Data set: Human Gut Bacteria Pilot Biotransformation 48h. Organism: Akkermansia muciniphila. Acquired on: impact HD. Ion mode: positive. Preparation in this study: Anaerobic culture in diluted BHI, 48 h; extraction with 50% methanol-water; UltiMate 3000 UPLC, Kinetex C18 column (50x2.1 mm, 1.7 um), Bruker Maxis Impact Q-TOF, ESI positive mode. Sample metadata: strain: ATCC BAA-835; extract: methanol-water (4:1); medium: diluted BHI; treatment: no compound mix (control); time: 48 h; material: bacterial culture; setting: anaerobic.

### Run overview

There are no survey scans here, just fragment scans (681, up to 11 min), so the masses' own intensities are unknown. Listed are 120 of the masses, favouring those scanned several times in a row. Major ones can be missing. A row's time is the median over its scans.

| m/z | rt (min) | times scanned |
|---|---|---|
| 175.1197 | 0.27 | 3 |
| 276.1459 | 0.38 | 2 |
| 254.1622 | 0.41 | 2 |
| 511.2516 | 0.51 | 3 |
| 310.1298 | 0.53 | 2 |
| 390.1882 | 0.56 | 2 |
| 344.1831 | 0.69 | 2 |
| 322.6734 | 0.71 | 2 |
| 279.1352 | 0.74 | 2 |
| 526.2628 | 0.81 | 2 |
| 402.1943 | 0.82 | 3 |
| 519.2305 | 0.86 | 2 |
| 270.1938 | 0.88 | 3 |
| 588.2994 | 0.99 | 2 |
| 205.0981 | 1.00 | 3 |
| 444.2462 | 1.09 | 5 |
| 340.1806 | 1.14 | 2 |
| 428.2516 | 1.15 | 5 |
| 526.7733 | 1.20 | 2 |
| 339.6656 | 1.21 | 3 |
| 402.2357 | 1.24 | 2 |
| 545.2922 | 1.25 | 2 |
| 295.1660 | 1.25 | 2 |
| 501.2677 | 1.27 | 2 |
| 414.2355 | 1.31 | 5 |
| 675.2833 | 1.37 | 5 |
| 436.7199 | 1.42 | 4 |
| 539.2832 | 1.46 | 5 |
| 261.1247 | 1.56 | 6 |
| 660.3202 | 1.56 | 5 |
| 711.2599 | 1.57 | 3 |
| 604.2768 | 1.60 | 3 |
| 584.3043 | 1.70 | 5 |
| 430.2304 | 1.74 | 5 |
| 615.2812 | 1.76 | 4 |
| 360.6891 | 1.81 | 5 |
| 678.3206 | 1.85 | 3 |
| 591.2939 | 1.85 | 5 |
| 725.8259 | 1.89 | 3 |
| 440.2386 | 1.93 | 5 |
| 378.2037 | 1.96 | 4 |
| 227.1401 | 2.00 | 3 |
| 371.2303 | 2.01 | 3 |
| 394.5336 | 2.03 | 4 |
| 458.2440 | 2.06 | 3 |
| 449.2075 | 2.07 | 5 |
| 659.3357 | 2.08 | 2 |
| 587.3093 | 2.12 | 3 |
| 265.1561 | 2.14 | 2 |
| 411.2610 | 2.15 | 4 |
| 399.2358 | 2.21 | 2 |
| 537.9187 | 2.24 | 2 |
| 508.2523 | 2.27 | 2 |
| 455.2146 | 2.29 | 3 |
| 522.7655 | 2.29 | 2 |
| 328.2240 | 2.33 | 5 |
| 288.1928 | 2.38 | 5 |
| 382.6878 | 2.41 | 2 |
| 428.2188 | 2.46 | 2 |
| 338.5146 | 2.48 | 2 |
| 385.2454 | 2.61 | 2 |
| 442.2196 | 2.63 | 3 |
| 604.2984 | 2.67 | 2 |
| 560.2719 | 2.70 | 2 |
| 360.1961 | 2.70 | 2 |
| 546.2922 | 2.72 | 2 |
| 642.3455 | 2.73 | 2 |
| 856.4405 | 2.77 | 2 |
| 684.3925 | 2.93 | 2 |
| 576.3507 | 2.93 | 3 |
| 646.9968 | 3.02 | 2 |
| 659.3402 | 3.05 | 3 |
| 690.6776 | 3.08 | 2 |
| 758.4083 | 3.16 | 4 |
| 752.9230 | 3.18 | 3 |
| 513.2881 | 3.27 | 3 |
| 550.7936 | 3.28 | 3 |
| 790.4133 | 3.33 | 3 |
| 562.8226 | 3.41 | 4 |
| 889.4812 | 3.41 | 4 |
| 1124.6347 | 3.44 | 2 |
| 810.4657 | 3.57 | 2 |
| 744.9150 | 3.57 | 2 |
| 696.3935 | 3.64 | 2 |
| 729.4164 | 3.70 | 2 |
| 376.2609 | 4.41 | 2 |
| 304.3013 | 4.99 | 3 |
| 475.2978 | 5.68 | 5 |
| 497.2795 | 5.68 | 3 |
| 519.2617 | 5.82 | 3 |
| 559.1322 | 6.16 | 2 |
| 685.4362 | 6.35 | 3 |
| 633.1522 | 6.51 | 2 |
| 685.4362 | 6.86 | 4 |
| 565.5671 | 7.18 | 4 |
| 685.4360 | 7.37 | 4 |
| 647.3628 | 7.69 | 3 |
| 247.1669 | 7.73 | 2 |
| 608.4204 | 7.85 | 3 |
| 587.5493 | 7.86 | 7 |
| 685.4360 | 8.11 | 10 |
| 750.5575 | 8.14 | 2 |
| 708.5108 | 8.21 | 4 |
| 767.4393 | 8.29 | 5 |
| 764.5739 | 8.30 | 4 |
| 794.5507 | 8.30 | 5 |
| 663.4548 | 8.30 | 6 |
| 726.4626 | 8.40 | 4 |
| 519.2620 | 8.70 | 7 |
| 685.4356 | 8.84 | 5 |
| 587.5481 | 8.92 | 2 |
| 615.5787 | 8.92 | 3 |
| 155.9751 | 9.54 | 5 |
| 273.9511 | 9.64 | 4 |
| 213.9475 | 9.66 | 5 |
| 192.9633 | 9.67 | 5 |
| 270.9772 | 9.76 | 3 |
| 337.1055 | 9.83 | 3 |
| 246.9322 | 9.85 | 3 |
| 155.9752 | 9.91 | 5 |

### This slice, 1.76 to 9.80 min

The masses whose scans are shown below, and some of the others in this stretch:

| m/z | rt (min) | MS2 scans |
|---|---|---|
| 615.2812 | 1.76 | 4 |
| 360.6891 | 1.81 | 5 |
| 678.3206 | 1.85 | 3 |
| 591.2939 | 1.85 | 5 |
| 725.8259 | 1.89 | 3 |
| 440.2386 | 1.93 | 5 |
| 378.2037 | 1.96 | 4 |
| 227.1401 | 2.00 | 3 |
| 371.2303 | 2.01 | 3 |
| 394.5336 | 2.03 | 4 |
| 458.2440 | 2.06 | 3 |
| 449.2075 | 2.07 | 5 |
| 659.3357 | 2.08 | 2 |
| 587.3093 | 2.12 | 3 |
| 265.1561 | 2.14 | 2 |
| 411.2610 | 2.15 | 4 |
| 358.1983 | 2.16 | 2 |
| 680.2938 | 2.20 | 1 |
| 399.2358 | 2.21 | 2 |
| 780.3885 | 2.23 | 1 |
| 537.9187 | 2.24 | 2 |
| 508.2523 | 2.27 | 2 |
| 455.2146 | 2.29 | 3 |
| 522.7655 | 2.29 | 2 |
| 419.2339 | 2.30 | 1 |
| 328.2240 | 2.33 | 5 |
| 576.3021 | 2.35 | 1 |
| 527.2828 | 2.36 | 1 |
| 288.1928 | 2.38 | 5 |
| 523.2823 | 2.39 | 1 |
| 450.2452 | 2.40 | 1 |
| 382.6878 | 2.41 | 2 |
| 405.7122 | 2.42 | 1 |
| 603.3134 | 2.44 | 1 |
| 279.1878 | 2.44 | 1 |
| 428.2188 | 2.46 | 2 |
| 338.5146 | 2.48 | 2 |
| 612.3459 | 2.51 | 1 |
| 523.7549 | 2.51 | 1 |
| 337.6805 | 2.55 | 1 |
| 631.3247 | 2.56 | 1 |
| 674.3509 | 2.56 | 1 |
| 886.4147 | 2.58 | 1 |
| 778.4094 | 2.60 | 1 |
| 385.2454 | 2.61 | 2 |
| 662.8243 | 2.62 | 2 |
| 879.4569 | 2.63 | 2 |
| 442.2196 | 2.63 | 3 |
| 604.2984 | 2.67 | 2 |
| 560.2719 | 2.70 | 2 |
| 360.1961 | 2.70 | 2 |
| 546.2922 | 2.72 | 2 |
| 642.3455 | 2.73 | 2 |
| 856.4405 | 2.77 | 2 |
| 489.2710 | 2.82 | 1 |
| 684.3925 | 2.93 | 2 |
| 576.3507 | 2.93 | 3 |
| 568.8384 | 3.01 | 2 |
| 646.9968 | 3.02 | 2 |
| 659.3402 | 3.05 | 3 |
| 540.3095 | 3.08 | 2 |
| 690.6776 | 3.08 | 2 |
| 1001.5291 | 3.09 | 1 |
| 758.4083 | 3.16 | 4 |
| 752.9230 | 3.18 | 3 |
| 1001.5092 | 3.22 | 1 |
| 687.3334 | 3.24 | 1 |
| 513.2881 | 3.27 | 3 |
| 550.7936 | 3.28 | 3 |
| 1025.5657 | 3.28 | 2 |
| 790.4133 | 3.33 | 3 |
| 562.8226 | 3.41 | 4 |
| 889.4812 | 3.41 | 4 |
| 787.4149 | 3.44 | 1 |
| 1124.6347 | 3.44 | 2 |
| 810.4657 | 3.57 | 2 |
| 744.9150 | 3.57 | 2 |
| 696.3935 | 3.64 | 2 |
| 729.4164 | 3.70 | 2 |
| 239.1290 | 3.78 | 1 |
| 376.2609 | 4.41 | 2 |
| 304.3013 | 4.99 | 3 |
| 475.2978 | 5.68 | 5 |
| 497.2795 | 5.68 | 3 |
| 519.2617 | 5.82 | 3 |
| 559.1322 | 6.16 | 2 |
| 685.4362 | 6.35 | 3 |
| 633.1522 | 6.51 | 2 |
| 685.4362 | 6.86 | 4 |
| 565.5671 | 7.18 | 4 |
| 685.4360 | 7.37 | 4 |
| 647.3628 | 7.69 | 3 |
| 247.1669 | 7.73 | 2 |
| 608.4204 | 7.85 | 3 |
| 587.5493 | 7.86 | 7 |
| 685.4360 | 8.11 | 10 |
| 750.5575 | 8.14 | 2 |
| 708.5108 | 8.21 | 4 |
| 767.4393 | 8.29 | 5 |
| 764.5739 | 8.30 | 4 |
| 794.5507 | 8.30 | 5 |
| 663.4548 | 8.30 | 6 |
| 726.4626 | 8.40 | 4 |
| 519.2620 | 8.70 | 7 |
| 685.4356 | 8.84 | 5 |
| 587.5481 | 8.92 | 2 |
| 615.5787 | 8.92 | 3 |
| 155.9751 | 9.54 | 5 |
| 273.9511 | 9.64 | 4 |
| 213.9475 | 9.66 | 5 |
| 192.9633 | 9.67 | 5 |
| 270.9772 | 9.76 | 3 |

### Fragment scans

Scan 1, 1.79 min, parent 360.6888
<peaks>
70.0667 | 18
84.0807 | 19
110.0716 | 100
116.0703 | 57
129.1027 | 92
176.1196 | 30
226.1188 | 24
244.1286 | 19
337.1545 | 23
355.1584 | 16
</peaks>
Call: Low-mass fragments fit 116.0703 C5H10NO2+, 84.0807 C5H10N+.

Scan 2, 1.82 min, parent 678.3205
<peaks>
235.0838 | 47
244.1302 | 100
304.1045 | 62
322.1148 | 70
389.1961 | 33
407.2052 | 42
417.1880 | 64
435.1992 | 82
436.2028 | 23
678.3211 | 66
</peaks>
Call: Tentative composition C29H44N9O10+. (p = 0.61)

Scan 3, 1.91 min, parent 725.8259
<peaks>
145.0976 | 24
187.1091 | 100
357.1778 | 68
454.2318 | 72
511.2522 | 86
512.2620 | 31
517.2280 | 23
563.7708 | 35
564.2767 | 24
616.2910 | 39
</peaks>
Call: Losses from the precursor: C6H10O5 to 563.7708.

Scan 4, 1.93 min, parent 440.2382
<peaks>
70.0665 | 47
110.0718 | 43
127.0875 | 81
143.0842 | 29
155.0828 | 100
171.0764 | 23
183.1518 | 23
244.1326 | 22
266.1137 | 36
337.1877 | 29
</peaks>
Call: Low-mass fragments fit 70.0665 C4H8N+.

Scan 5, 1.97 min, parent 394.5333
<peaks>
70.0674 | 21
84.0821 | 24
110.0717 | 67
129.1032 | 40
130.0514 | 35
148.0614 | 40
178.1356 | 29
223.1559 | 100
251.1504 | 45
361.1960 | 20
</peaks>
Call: Low-mass fragments fit 84.0821 C5H10N+.

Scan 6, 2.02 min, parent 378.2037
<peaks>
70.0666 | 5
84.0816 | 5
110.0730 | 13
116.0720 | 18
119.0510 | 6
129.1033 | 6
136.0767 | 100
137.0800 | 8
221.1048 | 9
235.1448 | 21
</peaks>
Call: [M+H]+ of C19H27N3O5; probably Tyr-Val-Pro, CC(C)C(NC(=O)C(N)Cc1ccc(O)cc1)C(=O)N1CCCC1C(=O)O or a near isomer. (p = 0.76).
Annotated peaks: m/z 70.0666 C4H8N+; m/z 84.0816 C5H10N+; m/z 116.0720 C5H10NO2+; m/z 136.0767 C8H10NO+; m/z 235.1448 C13H19N2O2+ (C6H9NO3 lost)

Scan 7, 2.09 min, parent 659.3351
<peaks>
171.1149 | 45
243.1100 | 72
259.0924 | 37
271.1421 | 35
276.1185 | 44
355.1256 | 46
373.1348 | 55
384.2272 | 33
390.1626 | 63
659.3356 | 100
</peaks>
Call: Likely formula C27H46N8O11 ([M+H]+, ion C27H47N8O11+). (p = 0.87).
Annotated peaks: m/z 390.1626 C14H24N5O8+
Chance of each structure for C27H46N8O11 [M+H]+: CCC(C)C(N)C(=O)NCC(=O)NC(C(=O)NC(CC(N)=O)C(=O)NC(CCC(N)=O)C(=O)NC(CCC(=O)O)C(=O)O)C(C)C (in silico) (0.16); none of these (0.84)

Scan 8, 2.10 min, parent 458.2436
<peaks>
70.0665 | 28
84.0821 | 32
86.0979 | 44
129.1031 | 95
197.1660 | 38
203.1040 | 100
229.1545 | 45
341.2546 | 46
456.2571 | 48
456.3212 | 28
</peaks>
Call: Low-mass fragments fit 86.0979 C5H12N+, 84.0821 C5H10N+, 70.0665 C4H8N+.

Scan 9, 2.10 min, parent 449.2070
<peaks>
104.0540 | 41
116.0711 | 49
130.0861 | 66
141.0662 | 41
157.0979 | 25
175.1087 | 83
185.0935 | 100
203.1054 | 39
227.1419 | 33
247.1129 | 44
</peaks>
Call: [M+H]+ of C18H32N4O7S; a weak lead is CSCCC(NC(=O)C(NC(=O)C(N)C(C)O)C(C)O)C(=O)N1CCCC1C(=O)O or something close to it. (p = 0.56).
Annotated peaks: m/z 104.0540 C4H10NS+; m/z 116.0711 C5H10NO2+; m/z 130.0861 C6H12NO2+; m/z 141.0662 C6H9N2O2+; m/z 157.0979 C7H13N2O2+; m/z 175.1087 C7H15N2O3+; m/z 185.0935 C8H13N2O3+; m/z 203.1054 C11H13N3O+•; m/z 227.1419 C14H17N3+•; m/z 247.1129 C10H19N2O3S+

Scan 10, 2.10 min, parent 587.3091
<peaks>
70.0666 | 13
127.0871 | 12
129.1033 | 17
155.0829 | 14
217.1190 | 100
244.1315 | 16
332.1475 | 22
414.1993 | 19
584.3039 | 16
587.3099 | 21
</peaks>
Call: Low-mass fragments fit 70.0666 C4H8N+.

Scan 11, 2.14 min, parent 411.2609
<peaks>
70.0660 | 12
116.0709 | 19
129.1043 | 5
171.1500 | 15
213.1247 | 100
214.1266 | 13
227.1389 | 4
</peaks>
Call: [M+H]+ of C20H34N4O5; probably CC(C)C(N)C(=O)NC(C(=O)N1CCCC1C(=O)N1CCCC1C(=O)O)C(C)C or a near isomer. (p = 0.73). Class: Polypeptides.
Annotated peaks: m/z 70.0660 C4H8N+; m/z 116.0709 C5H10NO2+; m/z 171.1500 C9H19N2O+; m/z 213.1247 C10H17N2O3+ (C10H18N2O2 lost); m/z 227.1389 C11H19N2O3+ (C9H16N2O2 lost)

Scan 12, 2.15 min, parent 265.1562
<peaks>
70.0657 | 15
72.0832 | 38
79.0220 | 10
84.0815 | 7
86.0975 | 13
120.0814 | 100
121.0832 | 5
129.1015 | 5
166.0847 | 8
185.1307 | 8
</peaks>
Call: Likely formula C14H20N2O3 ([M+H]+, ion C14H21N2O3+). This scan alone may not settle the call. (p = 0.74).
Annotated peaks: m/z 70.0657 C4H8N+ (C10H13NO3 lost); m/z 84.0815 C5H10N+ (C9H11NO3 lost); m/z 86.0975 C5H12N+ (C9H9NO3 lost); m/z 120.0814 C8H10N+ (C6H11NO3 lost)
Chance of each structure for C14H20N2O3 [M+H]+: Phenylalanylvaline, CC(C)C(NC(=O)C(N)Cc1ccccc1)C(=O)O (0.14); Valylphenylalanine, CC(C)C(N)C(=O)NC(Cc1ccccc1)C(=O)O (0.05); none of these (0.81)

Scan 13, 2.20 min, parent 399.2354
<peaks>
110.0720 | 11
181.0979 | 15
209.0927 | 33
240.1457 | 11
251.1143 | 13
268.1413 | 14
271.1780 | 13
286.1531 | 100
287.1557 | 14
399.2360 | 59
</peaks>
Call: Likely formula C17H30N6O5 ([M+H]+, ion C17H31N6O5+). (p = 0.78).
Annotated peaks: m/z 110.0720 C5H8N3+; m/z 181.0979 C9H13N2O2+; m/z 209.0927 C10H13N2O3+ (C7H18N4O2 lost); m/z 240.1457 C10H18N5O2+ (C7H13NO3 lost); m/z 251.1143 C11H15N4O3+ (C6H16N2O2 lost); m/z 268.1413 C11H18N5O3+ (C6H13NO2 lost); m/z 271.1780 C12H23N4O3+ (C5H8N2O2 lost); m/z 399.2360 C17H31N6O5+ (precursor)

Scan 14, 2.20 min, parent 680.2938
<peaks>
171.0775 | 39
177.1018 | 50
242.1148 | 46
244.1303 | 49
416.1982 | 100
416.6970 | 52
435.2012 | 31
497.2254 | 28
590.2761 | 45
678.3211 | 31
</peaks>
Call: Not annotated.

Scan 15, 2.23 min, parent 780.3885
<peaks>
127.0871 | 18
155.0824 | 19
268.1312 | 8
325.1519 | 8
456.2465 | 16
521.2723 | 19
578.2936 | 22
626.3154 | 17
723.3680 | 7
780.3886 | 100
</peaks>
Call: Likely formula C34H53N9O12 ([M+H]+, ion C34H54N9O12+). (p = 0.79).
Annotated peaks: m/z 127.0871 C6H11N2O+; m/z 155.0824 C7H11N2O2+; m/z 723.3680 C32H51N8O11+ (C2H3NO lost); m/z 780.3886 C34H54N9O12+ (precursor)
Chance of each structure for C34H53N9O12 [M+H]+: CC(C)C(NC(=O)C1CCCN1C(=O)CNC(=O)C1CC(O)CN1C(=O)C1CCCN1C(=O)CN)C(=O)NCC(=O)N1CCCC1C(=O)NC(CO)C(=O)O (in silico) (0.19); none of these (0.81)

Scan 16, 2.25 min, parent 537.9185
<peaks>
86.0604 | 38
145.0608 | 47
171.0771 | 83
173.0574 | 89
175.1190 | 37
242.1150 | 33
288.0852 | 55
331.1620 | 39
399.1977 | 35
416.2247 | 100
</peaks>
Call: Low-mass fragments fit 145.0608 C5H9N2O3+, 86.0604 C4H8NO+.

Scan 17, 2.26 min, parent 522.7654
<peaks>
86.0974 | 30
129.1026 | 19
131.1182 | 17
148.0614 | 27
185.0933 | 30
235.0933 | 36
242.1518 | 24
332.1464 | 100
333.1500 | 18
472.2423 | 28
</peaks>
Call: Low-mass fragments fit 86.0974 C5H12N+.

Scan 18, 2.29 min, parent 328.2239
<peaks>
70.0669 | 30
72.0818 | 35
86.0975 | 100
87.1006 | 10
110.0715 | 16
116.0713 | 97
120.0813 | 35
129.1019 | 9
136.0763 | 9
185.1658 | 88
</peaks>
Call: Likely formula C16H29N3O4 ([M+H]+, ion C16H30N3O4+). (p = 0.95).
Annotated peaks: m/z 72.0818 C4H10N+; m/z 86.0975 C5H12N+; m/z 110.0715 C5H8N3+; m/z 116.0713 C5H10NO2+; m/z 120.0813 C8H10N+; m/z 136.0763 C8H10NO+ (C8H20N2O3 lost); m/z 185.1658 C10H21N2O+ (C6H9NO3 lost)
Chance of each structure for C16H29N3O4 [M+H]+: Ile-Val-Pro, CCC(C)C(N)C(=O)NC(C(=O)N1CCCC1C(=O)O)C(C)C (0.10); Val-Ile-Pro, CCC(C)C(NC(=O)C(N)C(C)C)C(=O)N1CCCC1C(=O)O (0.08); Leu-Val-Pro, CC(C)CC(N)C(=O)NC(C(=O)N1CCCC1C(=O)O)C(C)C (0.06); Val-Leu-Pro, CC(C)CC(NC(=O)C(N)C(C)C)C(=O)N1CCCC1C(=O)O (0.04); none of these (0.72)

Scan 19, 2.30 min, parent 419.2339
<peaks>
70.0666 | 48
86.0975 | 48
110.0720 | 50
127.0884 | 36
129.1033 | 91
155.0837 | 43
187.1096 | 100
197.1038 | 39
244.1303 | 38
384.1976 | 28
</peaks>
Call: Losses from the precursor: H2O + NH3 to 384.1976. Low-mass fragments fit 86.0975 C5H12N+, 70.0666 C4H8N+.

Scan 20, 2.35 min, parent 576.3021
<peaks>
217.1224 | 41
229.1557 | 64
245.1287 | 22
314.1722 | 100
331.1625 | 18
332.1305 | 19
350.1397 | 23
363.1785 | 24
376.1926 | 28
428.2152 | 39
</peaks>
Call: Tentative composition C23H42N7O10+. The call may need more than this one scan. (p = 0.70).
Annotated peaks: m/z 217.1224 C14H17O2+; m/z 229.1557 C11H21N2O3+; m/z 245.1287 C14H17N2O2+; m/z 428.2152 C18H30N5O7+ (C5H12N2O3 lost)

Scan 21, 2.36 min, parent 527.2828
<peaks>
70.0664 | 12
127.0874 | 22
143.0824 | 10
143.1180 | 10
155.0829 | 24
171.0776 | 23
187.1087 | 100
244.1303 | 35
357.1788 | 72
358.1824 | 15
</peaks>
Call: Likely formula C23H38N6O8 ([M+H]+, ion C23H39N6O8+). This scan alone may not settle the call. (p = 0.86).
Annotated peaks: m/z 70.0664 C4H8N+; m/z 127.0874 C6H11N2O+; m/z 143.0824 C6H11N2O2+; m/z 143.1180 C7H15N2O+; m/z 155.0829 C7H11N2O2+; m/z 171.0776 C7H11N2O3+; m/z 187.1087 C8H15N2O3+; m/z 244.1303 C10H18N3O4+; m/z 357.1788 C15H25N4O6+ (C8H14N2O2 lost)

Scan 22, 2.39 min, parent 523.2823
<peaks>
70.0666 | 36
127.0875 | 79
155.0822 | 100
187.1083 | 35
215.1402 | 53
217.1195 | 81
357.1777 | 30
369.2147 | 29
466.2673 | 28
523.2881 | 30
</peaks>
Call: Unknown.

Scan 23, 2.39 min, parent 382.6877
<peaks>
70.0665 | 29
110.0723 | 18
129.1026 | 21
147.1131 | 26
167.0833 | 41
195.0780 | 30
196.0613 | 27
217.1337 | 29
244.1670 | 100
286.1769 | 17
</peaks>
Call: Low-mass fragments fit 70.0665 C4H8N+.

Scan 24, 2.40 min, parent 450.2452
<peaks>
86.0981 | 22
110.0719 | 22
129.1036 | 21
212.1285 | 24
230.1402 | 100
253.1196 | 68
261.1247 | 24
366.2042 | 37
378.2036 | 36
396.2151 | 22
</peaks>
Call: Probably not a sample metabolite as such: magnesium adduct ion, MgC18H39N4O5Cl+. This scan alone may not settle the call. (p = 0.67)

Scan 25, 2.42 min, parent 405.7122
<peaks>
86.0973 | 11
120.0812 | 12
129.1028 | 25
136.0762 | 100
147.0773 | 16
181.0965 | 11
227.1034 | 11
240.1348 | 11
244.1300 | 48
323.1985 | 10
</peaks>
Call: Low-mass fragments fit 120.0812 C8H10N+, 86.0973 C5H12N+.

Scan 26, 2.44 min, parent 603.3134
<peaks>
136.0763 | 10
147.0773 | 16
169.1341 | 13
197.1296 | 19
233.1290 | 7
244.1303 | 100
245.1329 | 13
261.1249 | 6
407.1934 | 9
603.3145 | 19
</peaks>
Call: [M+H]+ of C29H42N6O8; probably CC(C)C(N)C(=O)N1CCCC1C(=O)NC(Cc1ccc(O)cc1)C(=O)N1CCCC1C(=O)NC(CCC(N)=O)C(=O)O or a near isomer. (p = 0.78). Class: Polypeptides.
Annotated peaks: m/z 136.0763 C8H10NO+; m/z 147.0773 C5H11N2O3+; m/z 169.1341 C9H17N2O+; m/z 197.1296 C10H17N2O2+; m/z 233.1290 C13H17N2O2+; m/z 244.1303 C10H18N3O4+; m/z 261.1249 C14H17N2O3+; m/z 407.1934 C19H27N4O6+ (C10H16N2O2 lost); m/z 603.3145 C29H43N6O8+ (precursor)

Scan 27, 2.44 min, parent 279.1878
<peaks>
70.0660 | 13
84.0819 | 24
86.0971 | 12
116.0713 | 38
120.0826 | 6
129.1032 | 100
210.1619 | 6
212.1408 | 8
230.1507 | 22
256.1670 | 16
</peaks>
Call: Low-mass fragments fit 116.0713 C5H10NO2+, 86.0971 C5H12N+, 84.0819 C5H10N+, 70.0660 C4H8N+.

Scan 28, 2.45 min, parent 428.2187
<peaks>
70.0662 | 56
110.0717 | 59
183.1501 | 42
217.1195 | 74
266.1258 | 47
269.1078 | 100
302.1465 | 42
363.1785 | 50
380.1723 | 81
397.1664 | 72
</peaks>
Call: Low-mass fragments fit 70.0662 C4H8N+.

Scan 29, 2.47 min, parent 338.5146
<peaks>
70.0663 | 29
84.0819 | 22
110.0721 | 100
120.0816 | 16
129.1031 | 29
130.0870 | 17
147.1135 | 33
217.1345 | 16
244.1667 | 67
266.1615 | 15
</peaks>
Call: Low-mass fragments fit 120.0816 C8H10N+, 84.0819 C5H10N+, 70.0663 C4H8N+.

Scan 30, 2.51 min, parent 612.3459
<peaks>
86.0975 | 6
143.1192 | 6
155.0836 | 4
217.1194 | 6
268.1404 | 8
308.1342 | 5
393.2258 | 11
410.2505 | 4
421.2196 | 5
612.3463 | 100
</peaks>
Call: Low-mass fragments fit 143.1192 C7H15N2O+, 86.0975 C5H12N+.

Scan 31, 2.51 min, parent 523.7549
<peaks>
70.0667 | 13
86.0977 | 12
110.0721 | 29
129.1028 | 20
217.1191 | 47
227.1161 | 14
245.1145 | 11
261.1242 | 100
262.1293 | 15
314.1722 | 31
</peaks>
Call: Low-mass fragments fit 86.0977 C5H12N+.

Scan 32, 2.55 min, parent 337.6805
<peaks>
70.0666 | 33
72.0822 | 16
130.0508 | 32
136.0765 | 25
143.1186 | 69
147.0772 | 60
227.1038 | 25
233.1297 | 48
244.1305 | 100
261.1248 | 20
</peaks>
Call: Low-mass fragments fit 130.0508 C5H8NO3+, 72.0822 C4H10N+, 70.0666 C4H8N+.

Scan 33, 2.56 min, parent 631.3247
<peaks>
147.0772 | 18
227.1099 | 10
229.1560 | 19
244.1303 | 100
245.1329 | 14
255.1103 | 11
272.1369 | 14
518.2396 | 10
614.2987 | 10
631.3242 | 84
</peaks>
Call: Likely formula C26H46N8O8S ([M+H]+, ion C26H47N8O8S+). This scan alone may not settle the call. (p = 0.89).
Annotated peaks: m/z 147.0772 C5H11N2O3+; m/z 229.1560 C11H21N2O3+; m/z 518.2396 C20H36N7O7S+ (C6H11NO lost); m/z 614.2987 C26H44N7O8S+ (NH3 lost); m/z 631.3242 C26H47N8O8S+ (precursor)

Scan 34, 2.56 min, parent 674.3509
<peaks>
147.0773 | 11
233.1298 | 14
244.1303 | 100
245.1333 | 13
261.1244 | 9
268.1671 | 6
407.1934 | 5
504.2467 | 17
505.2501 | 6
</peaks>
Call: [M+H]+ of C32H47N7O9; a weak lead is CC(N)C(=O)NC(C(=O)N1CCCC1C(=O)NC(Cc1ccc(O)cc1)C(=O)N1CCCC1C(=O)NC(CCC(N)=O)C(=O)O)C(C)C or something close to it. (p = 0.51).
Annotated peaks: m/z 147.0773 C5H11N2O3+; m/z 233.1298 C13H17N2O2+; m/z 261.1244 C14H17N2O3+; m/z 268.1671 C13H22N3O3+; m/z 407.1934 C19H27N4O6+

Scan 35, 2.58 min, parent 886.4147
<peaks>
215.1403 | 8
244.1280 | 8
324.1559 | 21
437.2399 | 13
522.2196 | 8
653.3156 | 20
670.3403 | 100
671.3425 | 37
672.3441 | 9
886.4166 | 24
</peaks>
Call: Likely formula C37H59N9O16 ([M+H]+, ion C37H60N9O16+). (p = 0.78).
Annotated peaks: m/z 215.1403 C10H19N2O3+; m/z 886.4166 C37H60N9O16+ (precursor)

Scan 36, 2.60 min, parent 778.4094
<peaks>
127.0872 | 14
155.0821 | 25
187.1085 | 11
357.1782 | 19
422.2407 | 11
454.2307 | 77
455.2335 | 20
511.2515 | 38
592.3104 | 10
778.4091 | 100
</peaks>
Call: Likely formula C35H55N9O11 ([M+H]+, ion C35H56N9O11+). (p = 0.70).
Annotated peaks: m/z 127.0872 C6H11N2O+; m/z 155.0821 C7H11N2O2+; m/z 187.1085 C8H15N2O3+; m/z 778.4091 C35H56N9O11+ (precursor)
Chance of each structure for C35H55N9O11 [M+H]+: CC(C)CC(NC(=O)C1CCCN1C(=O)CN)C(=O)NCC(=O)N1CCCC1C(=O)N1CC(O)CC1C(=O)NCC(=O)N1CCCC1C(=O)NC(C)C(=O)O (in silico) (0.11); none of these (0.89)

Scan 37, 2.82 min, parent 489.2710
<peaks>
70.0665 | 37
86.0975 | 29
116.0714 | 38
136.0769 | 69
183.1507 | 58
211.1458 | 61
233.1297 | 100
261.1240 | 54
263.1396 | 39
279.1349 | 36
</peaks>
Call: [M+H]+ of C25H36N4O6; a weak lead is CC(C)CC(N)C(=O)N1CCCC1C(=O)NC(Cc1ccc(O)cc1)C(=O)N1CCCC1C(=O)O or something close to it. (p = 0.52). Class: Polypeptides.
Annotated peaks: m/z 70.0665 C4H8N+; m/z 86.0975 C5H12N+; m/z 116.0714 C5H10NO2+; m/z 136.0769 C8H10NO+; m/z 183.1507 C10H19N2O+; m/z 211.1458 C11H19N2O2+; m/z 233.1297 C13H17N2O2+; m/z 261.1240 C14H17N2O3+; m/z 263.1396 C14H19N2O3+; m/z 279.1349 C14H19N2O4+
Chance of each structure for C25H36N4O6 [M+H]+: CC(C)CC(N)C(=O)N1CCCC1C(=O)NC(Cc1ccc(O)cc1)C(=O)N1CCCC1C(=O)O (0.34); CCC(C)C(N)C(=O)N1CCCC1C(=O)NC(Cc1ccc(O)cc1)C(=O)N1CCCC1C(=O)O (in silico) (0.06); none of these (0.60)

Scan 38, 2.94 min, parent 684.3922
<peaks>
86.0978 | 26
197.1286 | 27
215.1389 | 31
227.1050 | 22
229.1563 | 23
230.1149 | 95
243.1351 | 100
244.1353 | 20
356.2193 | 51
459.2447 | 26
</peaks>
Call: Likely formula C31H53N7O10 ([M+H]+, ion C31H54N7O10+). This scan alone may not settle the call. (p = 0.86).
Annotated peaks: m/z 86.0978 C5H12N+; m/z 197.1286 C10H17N2O2+; m/z 215.1389 C10H19N2O3+; m/z 229.1563 C11H21N2O3+

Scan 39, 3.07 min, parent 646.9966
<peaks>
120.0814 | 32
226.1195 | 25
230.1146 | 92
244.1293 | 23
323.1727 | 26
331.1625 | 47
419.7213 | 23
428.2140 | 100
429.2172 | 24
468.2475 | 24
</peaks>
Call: Low-mass fragments fit 120.0814 C8H10N+.

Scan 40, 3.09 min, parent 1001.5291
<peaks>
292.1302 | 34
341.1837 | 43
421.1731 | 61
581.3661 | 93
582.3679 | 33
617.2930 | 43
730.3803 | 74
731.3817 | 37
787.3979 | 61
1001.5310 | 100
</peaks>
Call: Likely formula C47H72N10O14 ([M+H]+, ion C47H73N10O14+). (p = 0.84).
Chance of each structure for C47H72N10O14 [M+H]+: CC(C)CC(NC(=O)C(NC(=O)C1CCCN1C(=O)C(CCC(=O)O)NC(=O)C(CCC(N)=O)NC(=O)C(N)Cc1ccc(O)cc1)C(C)C)C(=O)NCC(=O)N1CCCC1C(=O)NC(C(=O)O)C(C)C (0.43); none of these (0.57)

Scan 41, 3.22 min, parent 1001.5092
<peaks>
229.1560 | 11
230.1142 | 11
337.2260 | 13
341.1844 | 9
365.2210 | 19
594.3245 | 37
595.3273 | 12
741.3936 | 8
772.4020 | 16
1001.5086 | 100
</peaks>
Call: [M+H]+ of C50H68N10O12; a weak lead is CCC(C)C(NC(=O)C1CCCN1C(=O)CNC(=O)C1CCCN1C(=O)C(Cc1ccccc1)NC(=O)C1CCCN1C(=O)C(N)Cc1ccc(O)cc1)C(=O)N1CCCC1C(=O)NC(CC(N)=O)C(=O)O or something close to it. (p = 0.50).
Annotated peaks: m/z 229.1560 C11H21N2O3+; m/z 1001.5086 C50H69N10O12+ (precursor)
Chance of each structure for C50H68N10O12 [M+H]+: CCC(C)C(NC(=O)C1CCCN1C(=O)CNC(=O)C1CCCN1C(=O)C(Cc1ccccc1)NC(=O)C1CCCN1C(=O)C(N)Cc1ccc(O)cc1)C(=O)N1CCCC1C(=O)NC(CC(N)=O)C(=O)O (0.38); none of these (0.62)

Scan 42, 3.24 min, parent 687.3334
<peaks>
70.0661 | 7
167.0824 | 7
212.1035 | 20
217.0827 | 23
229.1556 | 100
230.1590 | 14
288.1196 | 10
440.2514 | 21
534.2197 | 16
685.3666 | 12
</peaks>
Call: Low-mass fragments fit 70.0661 C4H8N+.

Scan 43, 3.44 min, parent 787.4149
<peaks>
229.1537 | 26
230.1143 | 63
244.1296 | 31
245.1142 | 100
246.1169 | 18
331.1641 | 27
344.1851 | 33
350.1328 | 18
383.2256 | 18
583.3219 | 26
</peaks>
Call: No confident match or formula.

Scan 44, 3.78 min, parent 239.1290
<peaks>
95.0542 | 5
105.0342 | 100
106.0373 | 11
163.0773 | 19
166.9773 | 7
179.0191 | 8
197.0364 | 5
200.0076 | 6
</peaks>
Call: Likely formula C13H18O4 ([M+H]+, ion C13H19O4+). This scan alone may not settle the call. (p = 0.87).
Annotated peaks: m/z 105.0342 C7H5O+ (C6H14O3 lost)

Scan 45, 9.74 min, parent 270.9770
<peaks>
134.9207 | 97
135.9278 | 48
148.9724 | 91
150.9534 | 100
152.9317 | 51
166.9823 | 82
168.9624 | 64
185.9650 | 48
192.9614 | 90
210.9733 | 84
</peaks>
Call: Reads as inorganic or metal-containing ion. (p = 0.80)

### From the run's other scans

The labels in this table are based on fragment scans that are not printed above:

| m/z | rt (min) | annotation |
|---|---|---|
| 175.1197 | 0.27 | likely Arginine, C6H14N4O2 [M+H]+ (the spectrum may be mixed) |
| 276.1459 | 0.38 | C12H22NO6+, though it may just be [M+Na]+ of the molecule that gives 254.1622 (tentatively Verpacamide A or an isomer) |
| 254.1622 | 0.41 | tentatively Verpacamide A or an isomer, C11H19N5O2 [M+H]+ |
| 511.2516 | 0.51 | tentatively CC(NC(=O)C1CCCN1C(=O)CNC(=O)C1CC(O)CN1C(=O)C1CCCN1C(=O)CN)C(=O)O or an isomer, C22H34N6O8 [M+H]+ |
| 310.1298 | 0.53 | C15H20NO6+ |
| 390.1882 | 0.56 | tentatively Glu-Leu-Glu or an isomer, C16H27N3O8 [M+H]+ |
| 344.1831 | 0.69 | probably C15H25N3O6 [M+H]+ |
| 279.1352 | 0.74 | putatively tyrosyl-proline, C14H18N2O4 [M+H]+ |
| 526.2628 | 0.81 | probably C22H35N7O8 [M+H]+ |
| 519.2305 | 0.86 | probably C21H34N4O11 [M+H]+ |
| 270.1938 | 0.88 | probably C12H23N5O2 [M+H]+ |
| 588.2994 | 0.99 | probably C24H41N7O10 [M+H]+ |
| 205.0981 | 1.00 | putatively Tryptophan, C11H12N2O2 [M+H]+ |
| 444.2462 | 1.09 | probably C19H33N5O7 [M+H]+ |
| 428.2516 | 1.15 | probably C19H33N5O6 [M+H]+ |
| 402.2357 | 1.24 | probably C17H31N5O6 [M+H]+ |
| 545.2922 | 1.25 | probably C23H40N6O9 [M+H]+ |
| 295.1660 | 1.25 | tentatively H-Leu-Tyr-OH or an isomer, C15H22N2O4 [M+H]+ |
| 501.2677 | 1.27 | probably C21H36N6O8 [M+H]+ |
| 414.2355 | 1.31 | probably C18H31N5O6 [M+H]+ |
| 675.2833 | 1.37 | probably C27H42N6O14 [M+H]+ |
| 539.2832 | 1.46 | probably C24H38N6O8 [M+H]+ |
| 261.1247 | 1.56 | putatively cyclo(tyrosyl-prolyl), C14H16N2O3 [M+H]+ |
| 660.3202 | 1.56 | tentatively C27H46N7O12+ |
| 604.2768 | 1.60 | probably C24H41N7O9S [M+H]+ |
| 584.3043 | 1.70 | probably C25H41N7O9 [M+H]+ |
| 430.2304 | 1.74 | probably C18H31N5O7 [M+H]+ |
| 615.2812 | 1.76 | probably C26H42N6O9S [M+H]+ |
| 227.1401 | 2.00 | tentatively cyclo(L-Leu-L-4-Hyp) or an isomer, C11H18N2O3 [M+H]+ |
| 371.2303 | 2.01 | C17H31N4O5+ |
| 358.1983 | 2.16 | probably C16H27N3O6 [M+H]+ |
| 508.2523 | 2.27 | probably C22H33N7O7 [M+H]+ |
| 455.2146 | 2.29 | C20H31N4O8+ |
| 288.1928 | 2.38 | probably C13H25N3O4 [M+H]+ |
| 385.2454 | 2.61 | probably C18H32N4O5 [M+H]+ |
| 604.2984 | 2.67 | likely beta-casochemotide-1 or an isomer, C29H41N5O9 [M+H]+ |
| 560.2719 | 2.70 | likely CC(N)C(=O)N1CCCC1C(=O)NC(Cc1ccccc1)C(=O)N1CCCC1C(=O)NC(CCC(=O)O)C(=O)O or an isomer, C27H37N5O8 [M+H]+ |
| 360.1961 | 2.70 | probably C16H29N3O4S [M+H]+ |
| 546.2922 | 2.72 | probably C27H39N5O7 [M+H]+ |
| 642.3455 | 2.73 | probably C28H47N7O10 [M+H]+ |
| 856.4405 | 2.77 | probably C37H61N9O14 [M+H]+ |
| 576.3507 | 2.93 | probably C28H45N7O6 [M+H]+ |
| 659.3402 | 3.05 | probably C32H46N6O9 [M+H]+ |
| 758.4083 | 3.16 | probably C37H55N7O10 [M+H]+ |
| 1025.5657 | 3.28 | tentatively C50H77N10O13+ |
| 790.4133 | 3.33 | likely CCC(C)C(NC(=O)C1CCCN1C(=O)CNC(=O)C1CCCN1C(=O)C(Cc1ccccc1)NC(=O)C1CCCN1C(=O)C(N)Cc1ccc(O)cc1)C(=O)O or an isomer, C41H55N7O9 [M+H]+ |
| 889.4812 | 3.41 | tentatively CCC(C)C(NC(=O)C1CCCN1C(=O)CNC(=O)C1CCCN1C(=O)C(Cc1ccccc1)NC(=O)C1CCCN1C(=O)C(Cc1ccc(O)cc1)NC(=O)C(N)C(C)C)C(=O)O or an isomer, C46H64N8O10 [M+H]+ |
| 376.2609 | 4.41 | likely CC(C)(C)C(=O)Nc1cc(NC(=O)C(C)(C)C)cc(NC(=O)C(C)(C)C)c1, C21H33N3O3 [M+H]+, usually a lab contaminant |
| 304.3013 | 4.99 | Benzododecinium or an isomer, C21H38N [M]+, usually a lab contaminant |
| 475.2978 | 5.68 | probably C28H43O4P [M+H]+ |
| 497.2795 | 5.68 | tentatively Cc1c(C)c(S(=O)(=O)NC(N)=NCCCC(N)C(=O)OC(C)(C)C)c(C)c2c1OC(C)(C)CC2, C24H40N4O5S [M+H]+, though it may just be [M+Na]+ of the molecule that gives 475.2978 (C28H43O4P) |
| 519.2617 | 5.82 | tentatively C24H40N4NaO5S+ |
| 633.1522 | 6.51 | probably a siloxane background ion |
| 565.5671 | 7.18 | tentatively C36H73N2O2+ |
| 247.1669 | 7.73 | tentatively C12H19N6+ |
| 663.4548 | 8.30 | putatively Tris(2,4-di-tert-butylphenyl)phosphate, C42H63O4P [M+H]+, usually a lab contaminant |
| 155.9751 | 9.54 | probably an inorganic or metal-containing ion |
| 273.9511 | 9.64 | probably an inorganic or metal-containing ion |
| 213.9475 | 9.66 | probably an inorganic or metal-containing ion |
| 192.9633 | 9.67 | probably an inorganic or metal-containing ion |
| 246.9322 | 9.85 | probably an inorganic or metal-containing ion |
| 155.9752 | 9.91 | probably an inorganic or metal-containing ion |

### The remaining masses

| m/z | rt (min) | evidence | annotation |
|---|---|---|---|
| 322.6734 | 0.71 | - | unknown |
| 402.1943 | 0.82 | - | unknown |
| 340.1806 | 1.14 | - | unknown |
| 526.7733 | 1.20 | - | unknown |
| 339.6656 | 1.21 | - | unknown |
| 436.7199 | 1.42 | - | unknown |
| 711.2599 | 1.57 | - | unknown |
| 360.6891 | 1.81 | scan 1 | unknown |
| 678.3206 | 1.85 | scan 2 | tentatively C29H44N9O10+ |
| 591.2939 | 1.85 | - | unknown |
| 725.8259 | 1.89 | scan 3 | unknown |
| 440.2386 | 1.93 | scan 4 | unknown |
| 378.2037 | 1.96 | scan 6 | likely Tyr-Val-Pro or an isomer, C19H27N3O5 [M+H]+ |
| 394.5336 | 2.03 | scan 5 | unknown |
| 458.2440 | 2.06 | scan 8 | unknown |
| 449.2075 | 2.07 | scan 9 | tentatively CSCCC(NC(=O)C(NC(=O)C(N)C(C)O)C(C)O)C(=O)N1CCCC1C(=O)O or an isomer, C18H32N4O7S [M+H]+ |
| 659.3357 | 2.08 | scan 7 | probably C27H46N8O11 [M+H]+ |
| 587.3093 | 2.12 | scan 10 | unknown |
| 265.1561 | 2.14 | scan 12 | probably C14H20N2O3 [M+H]+ |
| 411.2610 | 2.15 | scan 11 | likely CC(C)C(N)C(=O)NC(C(=O)N1CCCC1C(=O)N1CCCC1C(=O)O)C(C)C or an isomer, C20H34N4O5 [M+H]+ |
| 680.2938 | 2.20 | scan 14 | unknown |
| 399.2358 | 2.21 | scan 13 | probably C17H30N6O5 [M+H]+ |
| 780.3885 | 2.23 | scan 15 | probably C34H53N9O12 [M+H]+ |
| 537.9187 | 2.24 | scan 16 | unknown |
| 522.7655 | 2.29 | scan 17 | unknown |
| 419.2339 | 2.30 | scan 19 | unknown |
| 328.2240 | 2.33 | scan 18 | probably C16H29N3O4 [M+H]+ |
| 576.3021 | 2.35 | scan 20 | tentatively C23H42N7O10+ |
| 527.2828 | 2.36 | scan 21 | probably C23H38N6O8 [M+H]+ |
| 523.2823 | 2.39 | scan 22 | unknown |
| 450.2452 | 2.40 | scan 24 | probably a magnesium adduct ion |
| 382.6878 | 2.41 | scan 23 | unknown |
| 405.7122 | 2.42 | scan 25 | unknown |
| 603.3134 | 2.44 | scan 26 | likely CC(C)C(N)C(=O)N1CCCC1C(=O)NC(Cc1ccc(O)cc1)C(=O)N1CCCC1C(=O)NC(CCC(N)=O)C(=O)O or an isomer, C29H42N6O8 [M+H]+ |
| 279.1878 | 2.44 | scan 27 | unknown |
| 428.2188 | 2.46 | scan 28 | unknown |
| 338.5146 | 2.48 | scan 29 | unknown |
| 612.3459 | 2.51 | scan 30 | unknown |
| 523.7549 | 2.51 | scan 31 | unknown |
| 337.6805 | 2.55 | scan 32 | unknown |
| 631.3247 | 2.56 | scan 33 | probably C26H46N8O8S [M+H]+ |
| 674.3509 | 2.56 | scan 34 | tentatively CC(N)C(=O)NC(C(=O)N1CCCC1C(=O)NC(Cc1ccc(O)cc1)C(=O)N1CCCC1C(=O)NC(CCC(N)=O)C(=O)O)C(C)C or an isomer, C32H47N7O9 [M+H]+ |
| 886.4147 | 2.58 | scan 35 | probably C37H59N9O16 [M+H]+ |
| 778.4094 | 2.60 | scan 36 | probably C35H55N9O11 [M+H]+ |
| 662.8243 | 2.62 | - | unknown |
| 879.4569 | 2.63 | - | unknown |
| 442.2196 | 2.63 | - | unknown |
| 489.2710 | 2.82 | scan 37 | tentatively CC(C)CC(N)C(=O)N1CCCC1C(=O)NC(Cc1ccc(O)cc1)C(=O)N1CCCC1C(=O)O or an isomer, C25H36N4O6 [M+H]+ |
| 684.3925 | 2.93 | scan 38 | probably C31H53N7O10 [M+H]+ |
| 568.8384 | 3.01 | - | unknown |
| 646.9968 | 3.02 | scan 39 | unknown |
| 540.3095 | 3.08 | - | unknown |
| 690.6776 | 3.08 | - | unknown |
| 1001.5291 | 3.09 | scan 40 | probably C47H72N10O14 [M+H]+ |
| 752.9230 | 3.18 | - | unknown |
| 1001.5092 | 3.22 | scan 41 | tentatively CCC(C)C(NC(=O)C1CCCN1C(=O)CNC(=O)C1CCCN1C(=O)C(Cc1ccccc1)NC(=O)C1CCCN1C(=O)C(N)Cc1ccc(O)cc1)C(=O)N1CCCC1C(=O)NC(CC(N)=O)C(=O)O or an isomer, C50H68N10O12 [M+H]+ |
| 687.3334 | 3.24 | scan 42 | unknown |
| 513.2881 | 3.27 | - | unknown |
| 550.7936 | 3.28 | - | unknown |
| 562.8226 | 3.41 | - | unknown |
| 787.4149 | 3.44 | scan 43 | unknown |
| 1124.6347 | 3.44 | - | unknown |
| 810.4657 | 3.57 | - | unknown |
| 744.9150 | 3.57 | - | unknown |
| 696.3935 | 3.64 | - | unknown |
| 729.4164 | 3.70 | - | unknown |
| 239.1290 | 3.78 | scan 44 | probably C13H18O4 [M+H]+ |
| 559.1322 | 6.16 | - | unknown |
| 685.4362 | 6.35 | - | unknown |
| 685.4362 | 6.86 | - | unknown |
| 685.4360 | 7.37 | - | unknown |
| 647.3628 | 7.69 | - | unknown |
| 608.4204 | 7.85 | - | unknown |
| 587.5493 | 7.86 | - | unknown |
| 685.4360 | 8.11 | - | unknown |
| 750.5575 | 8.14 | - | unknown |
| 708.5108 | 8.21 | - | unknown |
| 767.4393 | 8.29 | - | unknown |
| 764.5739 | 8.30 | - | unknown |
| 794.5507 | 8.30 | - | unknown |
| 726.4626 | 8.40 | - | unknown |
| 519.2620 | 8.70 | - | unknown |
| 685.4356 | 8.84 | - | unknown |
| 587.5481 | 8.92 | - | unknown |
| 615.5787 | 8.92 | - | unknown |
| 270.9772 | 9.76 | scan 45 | probably an inorganic or metal-containing ion |
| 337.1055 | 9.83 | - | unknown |